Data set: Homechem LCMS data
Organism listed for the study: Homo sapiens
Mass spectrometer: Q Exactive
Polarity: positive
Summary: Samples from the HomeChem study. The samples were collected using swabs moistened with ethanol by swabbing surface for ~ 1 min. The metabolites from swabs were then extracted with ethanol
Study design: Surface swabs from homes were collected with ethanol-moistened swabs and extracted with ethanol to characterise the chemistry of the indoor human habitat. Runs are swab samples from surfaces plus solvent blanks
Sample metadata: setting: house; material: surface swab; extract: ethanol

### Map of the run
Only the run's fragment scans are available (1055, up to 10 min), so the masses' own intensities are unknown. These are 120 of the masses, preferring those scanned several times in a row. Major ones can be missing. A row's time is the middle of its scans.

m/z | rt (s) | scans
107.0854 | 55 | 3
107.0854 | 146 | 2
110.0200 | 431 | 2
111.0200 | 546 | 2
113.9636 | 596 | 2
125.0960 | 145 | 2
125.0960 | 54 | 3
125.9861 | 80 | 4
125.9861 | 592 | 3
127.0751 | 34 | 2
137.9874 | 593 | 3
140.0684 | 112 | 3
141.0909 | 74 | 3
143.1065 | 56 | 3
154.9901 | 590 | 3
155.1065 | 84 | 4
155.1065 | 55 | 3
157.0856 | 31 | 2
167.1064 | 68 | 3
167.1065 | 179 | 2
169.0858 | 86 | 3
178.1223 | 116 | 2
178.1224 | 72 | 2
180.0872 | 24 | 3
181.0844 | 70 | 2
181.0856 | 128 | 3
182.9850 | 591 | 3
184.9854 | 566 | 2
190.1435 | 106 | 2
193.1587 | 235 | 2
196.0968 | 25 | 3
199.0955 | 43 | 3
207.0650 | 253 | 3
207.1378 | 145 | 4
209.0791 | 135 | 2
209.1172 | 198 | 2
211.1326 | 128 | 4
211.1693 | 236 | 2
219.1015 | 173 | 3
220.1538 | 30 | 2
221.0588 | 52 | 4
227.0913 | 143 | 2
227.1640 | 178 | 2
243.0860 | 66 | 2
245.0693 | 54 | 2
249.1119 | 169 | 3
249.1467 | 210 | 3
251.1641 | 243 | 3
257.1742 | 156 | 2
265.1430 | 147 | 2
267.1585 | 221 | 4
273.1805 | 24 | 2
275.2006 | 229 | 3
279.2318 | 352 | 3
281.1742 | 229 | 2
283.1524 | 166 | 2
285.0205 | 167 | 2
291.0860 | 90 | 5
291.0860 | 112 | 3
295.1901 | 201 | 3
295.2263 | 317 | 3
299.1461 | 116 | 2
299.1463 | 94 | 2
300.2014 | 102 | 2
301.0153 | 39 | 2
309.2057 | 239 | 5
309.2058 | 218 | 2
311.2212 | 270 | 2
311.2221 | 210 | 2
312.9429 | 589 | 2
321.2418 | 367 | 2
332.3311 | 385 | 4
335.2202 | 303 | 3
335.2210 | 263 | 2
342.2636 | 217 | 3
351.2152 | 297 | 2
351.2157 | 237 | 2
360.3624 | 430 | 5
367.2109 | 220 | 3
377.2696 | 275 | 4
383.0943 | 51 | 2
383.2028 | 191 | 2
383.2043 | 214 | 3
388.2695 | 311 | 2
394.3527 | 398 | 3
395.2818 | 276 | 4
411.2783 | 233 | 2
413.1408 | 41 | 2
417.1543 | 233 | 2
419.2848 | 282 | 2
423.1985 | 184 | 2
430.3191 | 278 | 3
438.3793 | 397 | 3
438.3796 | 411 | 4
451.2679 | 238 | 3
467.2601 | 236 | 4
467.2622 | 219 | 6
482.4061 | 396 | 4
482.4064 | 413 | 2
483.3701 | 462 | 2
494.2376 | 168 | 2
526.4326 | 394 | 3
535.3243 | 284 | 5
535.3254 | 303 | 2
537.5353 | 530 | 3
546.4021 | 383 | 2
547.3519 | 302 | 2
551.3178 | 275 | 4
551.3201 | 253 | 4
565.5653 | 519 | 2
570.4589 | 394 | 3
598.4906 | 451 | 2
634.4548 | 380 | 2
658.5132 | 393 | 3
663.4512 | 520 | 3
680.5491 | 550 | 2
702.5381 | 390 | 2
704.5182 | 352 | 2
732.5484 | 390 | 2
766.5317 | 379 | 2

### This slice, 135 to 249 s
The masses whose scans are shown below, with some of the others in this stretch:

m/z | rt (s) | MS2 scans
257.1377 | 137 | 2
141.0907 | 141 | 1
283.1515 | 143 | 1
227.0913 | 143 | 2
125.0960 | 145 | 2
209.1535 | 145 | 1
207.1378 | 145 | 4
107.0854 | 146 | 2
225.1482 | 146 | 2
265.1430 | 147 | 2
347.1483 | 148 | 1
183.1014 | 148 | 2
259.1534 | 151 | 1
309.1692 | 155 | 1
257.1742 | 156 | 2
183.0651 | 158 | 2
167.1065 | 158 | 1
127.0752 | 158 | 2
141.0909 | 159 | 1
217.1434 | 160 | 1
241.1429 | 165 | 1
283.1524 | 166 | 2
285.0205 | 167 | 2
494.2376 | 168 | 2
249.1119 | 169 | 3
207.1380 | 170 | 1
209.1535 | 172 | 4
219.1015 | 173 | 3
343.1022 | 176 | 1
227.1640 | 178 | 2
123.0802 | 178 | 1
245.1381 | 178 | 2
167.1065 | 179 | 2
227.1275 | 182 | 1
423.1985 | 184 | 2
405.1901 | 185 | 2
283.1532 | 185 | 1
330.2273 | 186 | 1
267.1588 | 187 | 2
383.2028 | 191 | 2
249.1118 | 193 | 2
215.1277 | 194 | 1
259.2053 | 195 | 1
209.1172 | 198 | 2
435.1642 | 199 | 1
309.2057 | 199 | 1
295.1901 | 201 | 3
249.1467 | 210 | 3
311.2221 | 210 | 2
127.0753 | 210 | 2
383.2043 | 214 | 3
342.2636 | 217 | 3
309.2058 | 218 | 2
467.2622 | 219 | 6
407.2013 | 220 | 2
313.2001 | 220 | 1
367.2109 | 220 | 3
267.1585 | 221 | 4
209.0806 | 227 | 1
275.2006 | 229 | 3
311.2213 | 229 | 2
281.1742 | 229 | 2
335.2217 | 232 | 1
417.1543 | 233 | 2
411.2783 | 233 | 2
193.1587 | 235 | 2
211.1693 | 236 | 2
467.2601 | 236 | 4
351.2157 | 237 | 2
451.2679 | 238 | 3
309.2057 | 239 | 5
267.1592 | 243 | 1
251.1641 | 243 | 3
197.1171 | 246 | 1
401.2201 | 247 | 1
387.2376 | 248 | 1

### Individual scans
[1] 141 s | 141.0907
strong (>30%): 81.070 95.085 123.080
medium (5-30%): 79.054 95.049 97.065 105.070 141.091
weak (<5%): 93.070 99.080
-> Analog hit: Terrein | CC=CC1=CC(=O)C(O)C1O | [M+H]+ | delta -13.9793 | +H2 -O. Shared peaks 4, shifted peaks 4. So [M+H]+ of C8H12O2. Probably a carbonyl reduced to CH2; the site is not known.
Assigned peaks: 79.054 C6H7+; 81.070 C6H9+; 93.070 C7H9+; 95.049 C6H7O+; 95.085 C7H11+; 97.065 C6H9O+; 105.070 C8H9+; 123.080 C8H11O+; 141.091 C8H13O2+ (precursor)

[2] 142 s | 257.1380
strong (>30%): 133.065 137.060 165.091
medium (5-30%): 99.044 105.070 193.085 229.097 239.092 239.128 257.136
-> C13H21O5+; most likely C13H20O5 as [M+H]+. No structure assigned. (p = 0.94).
Assigned peaks: 99.044 C5H7O2+; 105.070 C8H9+; 133.065 C9H9O+; 137.060 C8H9O2+; 165.091 C10H13O2+; 193.085 C11H13O3+; 239.128 C13H19O4+; 257.136 C13H21O5+ (precursor)
Ranked candidates for C13H20O5 [M+H]+: 2-[4-(3-Hydroxypropyl)-2-methoxyphenoxy]-1,3-propanediol, COc1cc(CCCO)ccc1OC(CO)CO: 0.17; something else: 0.83

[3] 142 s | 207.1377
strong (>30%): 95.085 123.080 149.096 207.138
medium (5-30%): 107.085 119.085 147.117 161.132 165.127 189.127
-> Composition C13H19O2+; not identified further. (p = 1.00).
Assigned peaks: 95.085 C7H11+; 107.085 C8H11+; 119.085 C9H11+; 123.080 C8H11O+; 147.117 C11H15+; 149.096 C10H13O+; 161.132 C12H17+; 165.127 C11H17O+; 189.127 C13H17O+; 207.138 C13H19O2+ (precursor)

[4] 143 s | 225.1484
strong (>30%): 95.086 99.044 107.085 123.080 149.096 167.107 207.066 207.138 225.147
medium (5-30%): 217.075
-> C13H21O3+; most likely C13H20O3 as [M+H]+. No structure assigned. (p = 0.84).
Assigned peaks: 95.086 C7H11+; 99.044 C5H7O2+; 107.085 C8H11+; 123.080 C8H11O+; 149.096 C10H13O+; 167.107 C10H15O2+; 207.138 C13H19O2+; 225.147 C13H21O3+ (precursor)

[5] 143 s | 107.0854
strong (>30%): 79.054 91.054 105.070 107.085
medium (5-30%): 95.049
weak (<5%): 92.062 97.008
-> Composition C8H11+; not identified further. (p = 1.00).
Assigned peaks: 79.054 C6H7+; 91.054 C7H7+; 107.085 C8H11+ (precursor)

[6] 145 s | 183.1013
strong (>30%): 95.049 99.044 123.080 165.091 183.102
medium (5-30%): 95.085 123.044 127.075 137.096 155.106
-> Composition C10H15O3+; not identified further. (p = 1.00).
Assigned peaks: 95.049 C6H7O+; 95.085 C7H11+; 99.044 C5H7O2+; 123.044 C7H7O2+; 123.080 C8H11O+; 127.075 C7H11O2+; 137.096 C9H13O+; 155.106 C9H15O2+; 165.091 C10H13O2+; 183.102 C10H15O3+ (precursor)

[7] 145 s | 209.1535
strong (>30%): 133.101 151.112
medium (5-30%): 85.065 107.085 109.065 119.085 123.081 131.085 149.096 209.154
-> Composition C13H21O2+; not identified further. (p = 1.00).
Assigned peaks: 85.065 C5H9O+; 107.085 C8H11+; 109.065 C7H9O+; 119.085 C9H11+; 123.081 C8H11O+; 131.085 C10H11+; 133.101 C10H13+; 149.096 C10H13O+; 151.112 C10H15O+; 209.154 C13H21O2+ (precursor)

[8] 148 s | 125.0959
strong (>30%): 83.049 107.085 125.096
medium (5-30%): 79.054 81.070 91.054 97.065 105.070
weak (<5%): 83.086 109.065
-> Composition C8H13O+; not identified further. (p = 1.00).
Assigned peaks: 79.054 C6H7+; 81.070 C6H9+; 83.049 C5H7O+; 83.086 C6H11+; 91.054 C7H7+; 97.065 C6H9O+; 107.085 C8H11+; 109.065 C7H9O+; 125.096 C8H13O+ (precursor)

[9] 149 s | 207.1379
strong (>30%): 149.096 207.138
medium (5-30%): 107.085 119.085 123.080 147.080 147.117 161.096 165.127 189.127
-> Appears at about the same time as scan 4, and the two masses fit one molecule, C13H20O3, as [M+H]+ there and [M+H-H2O]+ here. So this ion is probably C13H19O2+.
Assigned peaks: 107.085 C8H11+; 119.085 C9H11+; 123.080 C8H11O+; 147.080 C10H11O+; 147.117 C11H15+; 149.096 C10H13O+; 161.096 C11H13O+; 165.127 C11H17O+; 189.127 C13H17O+; 207.138 C13H19O2+ (precursor)

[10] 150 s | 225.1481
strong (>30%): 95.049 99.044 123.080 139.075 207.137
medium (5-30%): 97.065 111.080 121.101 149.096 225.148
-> Composition C13H21O3+; not identified further. (p = 1.00).
Assigned peaks: 95.049 C6H7O+; 97.065 C6H9O+; 99.044 C5H7O2+; 111.080 C7H11O+; 121.101 C9H13+; 123.080 C8H11O+; 139.075 C8H11O2+; 149.096 C10H13O+; 207.137 C13H19O2+; 225.148 C13H21O3+ (precursor)

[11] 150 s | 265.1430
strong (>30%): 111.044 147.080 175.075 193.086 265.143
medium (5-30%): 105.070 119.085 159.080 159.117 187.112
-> Composition C15H21O4+; not identified further. (p = 1.00).
Assigned peaks: 105.070 C8H9+; 111.044 C6H7O2+; 119.085 C9H11+; 147.080 C10H11O+; 159.080 C11H11O+; 159.117 C12H15+; 175.075 C11H11O2+; 187.112 C13H15O+; 193.086 C11H13O3+; 265.143 C15H21O4+ (precursor)

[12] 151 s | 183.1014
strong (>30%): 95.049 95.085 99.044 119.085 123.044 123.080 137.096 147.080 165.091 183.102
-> Composition C10H15O3+; not identified further. (p = 1.00).
Assigned peaks: 95.049 C6H7O+; 95.085 C7H11+; 99.044 C5H7O2+; 119.085 C9H11+; 123.044 C7H7O2+; 123.080 C8H11O+; 137.096 C9H13O+; 147.080 C10H11O+; 165.091 C10H13O2+; 183.102 C10H15O3+ (precursor)

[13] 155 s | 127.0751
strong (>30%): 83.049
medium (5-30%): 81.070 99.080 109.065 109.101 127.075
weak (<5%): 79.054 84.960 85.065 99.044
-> Composition C7H11O2+; not identified further. (p = 1.00).
Assigned peaks: 79.054 C6H7+; 81.070 C6H9+; 83.049 C5H7O+; 99.080 C6H11O+; 109.065 C7H9O+; 127.075 C7H11O2+ (precursor)

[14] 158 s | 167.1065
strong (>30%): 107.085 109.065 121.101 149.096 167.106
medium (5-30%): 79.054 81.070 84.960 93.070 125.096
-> Composition C10H15O2+; not identified further. (p = 1.00).
Assigned peaks: 79.054 C6H7+; 81.070 C6H9+; 93.070 C7H9+; 107.085 C8H11+; 109.065 C7H9O+; 121.101 C9H13+; 125.096 C8H13O+; 149.096 C10H13O+; 167.106 C10H15O2+ (precursor)

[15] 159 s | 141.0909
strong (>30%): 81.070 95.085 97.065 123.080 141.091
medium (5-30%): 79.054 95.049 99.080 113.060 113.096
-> Composition C8H13O2+; not identified further. (p = 1.00).
Assigned peaks: 79.054 C6H7+; 81.070 C6H9+; 95.049 C6H7O+; 95.085 C7H11+; 97.065 C6H9O+; 99.080 C6H11O+; 113.060 C6H9O2+; 113.096 C7H13O+; 123.080 C8H11O+; 141.091 C8H13O2+ (precursor)
Ranked candidates: 3-(oxan-2-yl)propanoic acid, O=C(O)CCC1CCCCO1 as [M+H-H2O]+: 0.22; Dimedone, CC1(C)CC(=O)CC(=O)C1 as [M+H]+: 0.10; 5-(1-hydroxy-2-methylpropyl)oxolan-2-one, CC(C)C(O)C1CCC(=O)O1 as [M+H-H2O]+: 0.06; something else: 0.62

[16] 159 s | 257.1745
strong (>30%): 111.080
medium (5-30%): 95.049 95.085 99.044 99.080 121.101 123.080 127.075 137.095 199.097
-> Composition C14H25O4+; not identified further. (p = 0.97).
Assigned peaks: 95.049 C6H7O+; 95.085 C7H11+; 99.044 C5H7O2+; 99.080 C6H11O+; 111.080 C7H11O+; 121.101 C9H13+; 123.080 C8H11O+; 127.075 C7H11O2+; 137.095 C9H13O+; 199.097 C10H15O4+

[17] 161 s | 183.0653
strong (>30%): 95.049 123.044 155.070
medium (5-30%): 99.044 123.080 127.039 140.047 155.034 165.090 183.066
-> C9H11O4+; most likely C9H10O4 as [M+H]+. No structure assigned. (p = 0.95).
Assigned peaks: 95.049 C6H7O+; 99.044 C5H7O2+; 123.044 C7H7O2+; 127.039 C6H7O3+; 140.047 C7H8O3+•; 155.034 C7H7O4+; 155.070 C8H11O3+; 183.066 C9H11O4+ (precursor)
Ranked candidates for C9H10O4 [M+H]+: Syringaldehyde, COc1cc(C=O)cc(OC)c1O: 0.28; 5-hydroxy-2,4-dimethoxybenzaldehyde, COc1cc(OC)c(C=O)cc1O: 0.03; 4-hydroxy-2,5-dimethoxybenzaldehyde, COc1cc(C=O)c(OC)cc1O: 0.03; something else: 0.66

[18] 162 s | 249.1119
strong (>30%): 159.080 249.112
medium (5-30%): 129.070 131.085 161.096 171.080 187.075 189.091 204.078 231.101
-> Composition C14H17O4+; not identified further. (p = 1.00).
Assigned peaks: 129.070 C10H9+; 131.085 C10H11+; 159.080 C11H11O+; 161.096 C11H13O+; 171.080 C12H11O+; 187.075 C12H11O2+; 189.091 C12H13O2+; 204.078 C12H12O3+•; 231.101 C14H15O3+; 249.112 C14H17O4+ (precursor)

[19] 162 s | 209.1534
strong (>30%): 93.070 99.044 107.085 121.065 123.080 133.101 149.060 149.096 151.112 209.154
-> Composition C13H21O2+; not identified further. (p = 1.00).
Assigned peaks: 93.070 C7H9+; 99.044 C5H7O2+; 107.085 C8H11+; 121.065 C8H9O+; 123.080 C8H11O+; 133.101 C10H13+; 149.096 C10H13O+; 151.112 C10H15O+; 209.154 C13H21O2+ (precursor)

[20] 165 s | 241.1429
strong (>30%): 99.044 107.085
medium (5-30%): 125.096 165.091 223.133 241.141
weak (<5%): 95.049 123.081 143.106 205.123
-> C13H21O4+; most likely C13H20O4 as [M+H]+. No structure assigned. (p = 0.83).
Assigned peaks: 95.049 C6H7O+; 99.044 C5H7O2+; 107.085 C8H11+; 125.096 C8H13O+; 143.106 C8H15O2+; 165.091 C10H13O2+; 223.133 C13H19O3+; 241.141 C13H21O4+ (precursor)
Ranked candidates for C13H20O4 [M+H]+: 6,6-dimethylundecane-2,5,7,10-tetrone, CC(=O)CCC(=O)C(C)(C)C(=O)CCC(C)=O (in silico): 0.13; tridecane-2,5,9,12-tetrone, CC(=O)CCC(=O)CCCC(=O)CCC(C)=O: 0.08; CC12CCC3(OO1)C(C)(C)CCC(=O)C3(C)O2: 0.03; something else: 0.76

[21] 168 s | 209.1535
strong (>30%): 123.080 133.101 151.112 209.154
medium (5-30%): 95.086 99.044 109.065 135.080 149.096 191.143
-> Composition C13H21O2+; not identified further. (p = 1.00).
Assigned peaks: 95.086 C7H11+; 99.044 C5H7O2+; 109.065 C7H9O+; 123.080 C8H11O+; 133.101 C10H13+; 135.080 C9H11O+; 149.096 C10H13O+; 151.112 C10H15O+; 191.143 C13H19O+; 209.154 C13H21O2+ (precursor)

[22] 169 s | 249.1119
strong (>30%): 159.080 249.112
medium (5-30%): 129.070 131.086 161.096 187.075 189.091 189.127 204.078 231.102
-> Composition C14H17O4+; not identified further. (p = 1.00).
Assigned peaks: 129.070 C10H9+; 131.086 C10H11+; 159.080 C11H11O+; 161.096 C11H13O+; 187.075 C12H11O2+; 189.091 C12H13O2+; 204.078 C12H12O3+•; 231.102 C14H15O3+; 249.112 C14H17O4+ (precursor)

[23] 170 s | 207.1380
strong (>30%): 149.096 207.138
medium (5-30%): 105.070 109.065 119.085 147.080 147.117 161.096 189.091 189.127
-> Composition C13H19O2+; not identified further. (p = 1.00).
Assigned peaks: 105.070 C8H9+; 109.065 C7H9O+; 119.085 C9H11+; 147.080 C10H11O+; 147.117 C11H15+; 149.096 C10H13O+; 161.096 C11H13O+; 189.127 C13H17O+; 207.138 C13H19O2+ (precursor)

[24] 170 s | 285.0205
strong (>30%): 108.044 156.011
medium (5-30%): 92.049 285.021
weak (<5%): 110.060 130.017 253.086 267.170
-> [M+H]+, C10H9ClN4O2S, Nc1ccc(S(=O)(=O)Nc2ccc(Cl)nn2)cc1, Sulfachloropyridazine [level 2].
Assigned peaks: 92.049 C6H6N+ from *c1ccc(N)cc1; 108.044 C6H6NO+; 110.060 C6H8NO+; 130.017 C4H5ClN3+ from *Nc1ccc(Cl)nn1; 156.011 C6H6NO2S+ from *S(=O)(=O)c1ccc(N)cc1; 285.021 C10H10ClN4O2S+ (precursor)

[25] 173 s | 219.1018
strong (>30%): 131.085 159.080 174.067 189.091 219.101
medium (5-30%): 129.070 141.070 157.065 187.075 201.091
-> Composition C13H15O3+; not identified further. (p = 1.00).
Assigned peaks: 129.070 C10H9+; 131.085 C10H11+; 141.070 C11H9+; 157.065 C11H9O+; 159.080 C11H11O+; 174.067 C11H10O2+•; 187.075 C12H11O2+; 189.091 C12H13O2+; 201.091 C13H13O2+; 219.101 C13H15O3+ (precursor)

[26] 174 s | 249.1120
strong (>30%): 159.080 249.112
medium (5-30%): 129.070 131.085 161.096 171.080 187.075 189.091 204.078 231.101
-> Composition C14H17O4+; not identified further. (p = 1.00).
Assigned peaks: 129.070 C10H9+; 131.085 C10H11+; 159.080 C11H11O+; 161.096 C11H13O+; 171.080 C12H11O+; 187.075 C12H11O2+; 189.091 C12H13O2+; 204.078 C12H12O3+•; 231.101 C14H15O3+; 249.112 C14H17O4+ (precursor)

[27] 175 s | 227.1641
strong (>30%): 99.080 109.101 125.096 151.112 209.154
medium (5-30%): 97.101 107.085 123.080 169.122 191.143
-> C13H23O3+; most likely C13H22O3 as [M+H]+. No structure assigned. (p = 0.88).
Assigned peaks: 97.101 C7H13+; 99.080 C6H11O+; 107.085 C8H11+; 109.101 C8H13+; 123.080 C8H11O+; 125.096 C8H13O+; 151.112 C10H15O+; 169.122 C10H17O2+; 191.143 C13H19O+; 209.154 C13H21O2+
Ranked candidates for C13H22O3 [M+H]+: 6,6-dimethyl-2,5,10-undecanetrione, CC(=O)CCCC(C)(C)C(=O)CCC(C)=O: 0.19; something else: 0.81

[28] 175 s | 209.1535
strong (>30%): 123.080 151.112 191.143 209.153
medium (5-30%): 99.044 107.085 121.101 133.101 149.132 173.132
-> Composition C13H21O2+; not identified further. (p = 1.00).
Assigned peaks: 99.044 C5H7O2+; 107.085 C8H11+; 121.101 C9H13+; 123.080 C8H11O+; 133.101 C10H13+; 149.132 C11H17+; 151.112 C10H15O+; 173.132 C13H17+; 191.143 C13H19O+; 209.153 C13H21O2+ (precursor)

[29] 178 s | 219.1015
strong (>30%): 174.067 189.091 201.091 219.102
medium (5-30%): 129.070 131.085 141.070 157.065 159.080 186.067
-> Composition C13H15O3+; not identified further. (p = 1.00).
Assigned peaks: 129.070 C10H9+; 131.085 C10H11+; 141.070 C11H9+; 157.065 C11H9O+; 159.080 C11H11O+; 174.067 C11H10O2+•; 186.067 C12H10O2+•; 189.091 C12H13O2+; 201.091 C13H13O2+; 219.102 C13H15O3+ (precursor)

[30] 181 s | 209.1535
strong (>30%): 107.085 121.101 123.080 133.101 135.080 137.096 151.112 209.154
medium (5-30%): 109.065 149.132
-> Composition C13H21O2+; not identified further. (p = 1.00).
Assigned peaks: 107.085 C8H11+; 109.065 C7H9O+; 121.101 C9H13+; 123.080 C8H11O+; 133.101 C10H13+; 135.080 C9H11O+; 137.096 C9H13O+; 149.132 C11H17+; 151.112 C10H15O+; 209.154 C13H21O2+ (precursor)

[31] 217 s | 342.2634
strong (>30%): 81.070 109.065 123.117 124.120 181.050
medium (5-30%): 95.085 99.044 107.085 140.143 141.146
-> Ion formula probably C19H36NO4+. (p = 0.86).
Assigned peaks: 81.070 C6H9+; 95.085 C7H11+; 99.044 C5H7O2+; 107.085 C8H11+; 109.065 C7H9O+; 123.117 C9H15+; 140.143 C9H18N+

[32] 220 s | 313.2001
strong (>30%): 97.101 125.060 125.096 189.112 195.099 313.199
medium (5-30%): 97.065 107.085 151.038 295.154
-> Fragments with one fitting formula: 125.096 C8H13O+, 125.060 C7H9O2+, 107.085 C8H11+, 97.101 C7H13+, 97.065 C6H9O+.

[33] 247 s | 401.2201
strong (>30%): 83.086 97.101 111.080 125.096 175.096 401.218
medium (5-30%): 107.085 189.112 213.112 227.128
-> Fragments with one fitting formula: 125.096 C8H13O+, 111.080 C7H11O+, 107.085 C8H11+, 97.101 C7H13+, 83.086 C6H11+. Formula candidates: C19H34N2O5P+ 0.16.

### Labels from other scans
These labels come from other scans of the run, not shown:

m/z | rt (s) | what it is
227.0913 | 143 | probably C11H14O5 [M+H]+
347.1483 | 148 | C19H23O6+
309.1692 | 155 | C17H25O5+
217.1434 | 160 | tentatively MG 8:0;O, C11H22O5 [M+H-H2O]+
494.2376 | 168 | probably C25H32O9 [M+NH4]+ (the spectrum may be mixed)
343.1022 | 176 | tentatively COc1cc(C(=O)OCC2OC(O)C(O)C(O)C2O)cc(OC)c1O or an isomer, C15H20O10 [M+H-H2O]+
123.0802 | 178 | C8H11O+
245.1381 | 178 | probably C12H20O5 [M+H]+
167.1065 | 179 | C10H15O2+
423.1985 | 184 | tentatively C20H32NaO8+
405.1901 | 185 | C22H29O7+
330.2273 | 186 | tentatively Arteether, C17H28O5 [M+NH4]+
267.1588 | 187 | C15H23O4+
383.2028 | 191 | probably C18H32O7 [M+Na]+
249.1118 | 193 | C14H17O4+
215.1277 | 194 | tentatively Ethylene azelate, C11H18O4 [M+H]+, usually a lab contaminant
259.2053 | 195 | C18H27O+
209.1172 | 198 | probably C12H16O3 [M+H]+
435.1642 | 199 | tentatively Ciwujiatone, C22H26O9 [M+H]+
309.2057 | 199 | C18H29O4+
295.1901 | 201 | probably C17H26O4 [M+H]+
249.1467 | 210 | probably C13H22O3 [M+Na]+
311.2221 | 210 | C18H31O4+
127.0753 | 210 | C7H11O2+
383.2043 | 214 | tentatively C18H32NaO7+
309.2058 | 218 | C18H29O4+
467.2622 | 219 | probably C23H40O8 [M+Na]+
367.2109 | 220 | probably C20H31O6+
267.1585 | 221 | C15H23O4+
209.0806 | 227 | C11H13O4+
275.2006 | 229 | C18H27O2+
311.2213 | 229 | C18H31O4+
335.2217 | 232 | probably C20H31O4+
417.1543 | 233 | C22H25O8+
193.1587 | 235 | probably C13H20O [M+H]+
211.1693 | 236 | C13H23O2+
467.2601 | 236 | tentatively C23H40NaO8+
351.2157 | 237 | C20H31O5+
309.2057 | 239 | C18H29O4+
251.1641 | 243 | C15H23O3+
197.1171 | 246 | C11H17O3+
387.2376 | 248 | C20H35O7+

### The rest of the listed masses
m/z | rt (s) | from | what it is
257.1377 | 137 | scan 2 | probably C13H20O5 [M+H]+
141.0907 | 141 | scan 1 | probably C8H12O2 [M+H]+
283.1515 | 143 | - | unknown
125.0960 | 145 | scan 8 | C8H13O+
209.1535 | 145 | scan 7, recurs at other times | C13H21O2+ (perhaps background, or a peak's tail)
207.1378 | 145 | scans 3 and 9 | C13H19O2+
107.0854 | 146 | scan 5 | C8H11+
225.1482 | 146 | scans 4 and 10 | probably C13H20O3 [M+H]+
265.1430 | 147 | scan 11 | C15H21O4+
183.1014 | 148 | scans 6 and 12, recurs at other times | C10H15O3+ (perhaps background, or a peak's tail)
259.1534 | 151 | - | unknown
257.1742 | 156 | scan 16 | C14H25O4+
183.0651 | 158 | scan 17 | probably C9H10O4 [M+H]+
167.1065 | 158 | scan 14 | C10H15O2+
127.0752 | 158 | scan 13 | C7H11O2+
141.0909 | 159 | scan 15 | C8H13O2+
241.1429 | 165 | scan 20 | probably C13H20O4 [M+H]+
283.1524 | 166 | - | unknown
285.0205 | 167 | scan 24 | putatively Sulfachloropyridazine, C10H9ClN4O2S [M+H]+, often an added standard
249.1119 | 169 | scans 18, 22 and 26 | C14H17O4+
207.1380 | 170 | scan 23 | C13H19O2+
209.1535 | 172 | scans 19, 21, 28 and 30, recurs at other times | C13H21O2+ (perhaps background, or a peak's tail)
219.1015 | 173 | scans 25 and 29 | C13H15O3+
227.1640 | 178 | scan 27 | probably C13H22O3 [M+H]+
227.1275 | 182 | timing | probably [M+H-H2O]+ of the molecule that gives 245.1381 (C12H20O5)
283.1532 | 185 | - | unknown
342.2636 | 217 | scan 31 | tentatively C19H36NO4+
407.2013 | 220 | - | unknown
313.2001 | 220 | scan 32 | unknown
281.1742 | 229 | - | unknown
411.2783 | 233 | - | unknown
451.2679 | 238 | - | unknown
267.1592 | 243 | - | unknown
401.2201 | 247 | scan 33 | unknown

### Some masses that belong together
- At 178 s, 2 masses probably come from one molecule, C12H20O5: 245.1381 [M+H]+ and 227.1275 [M+H-H2O]+.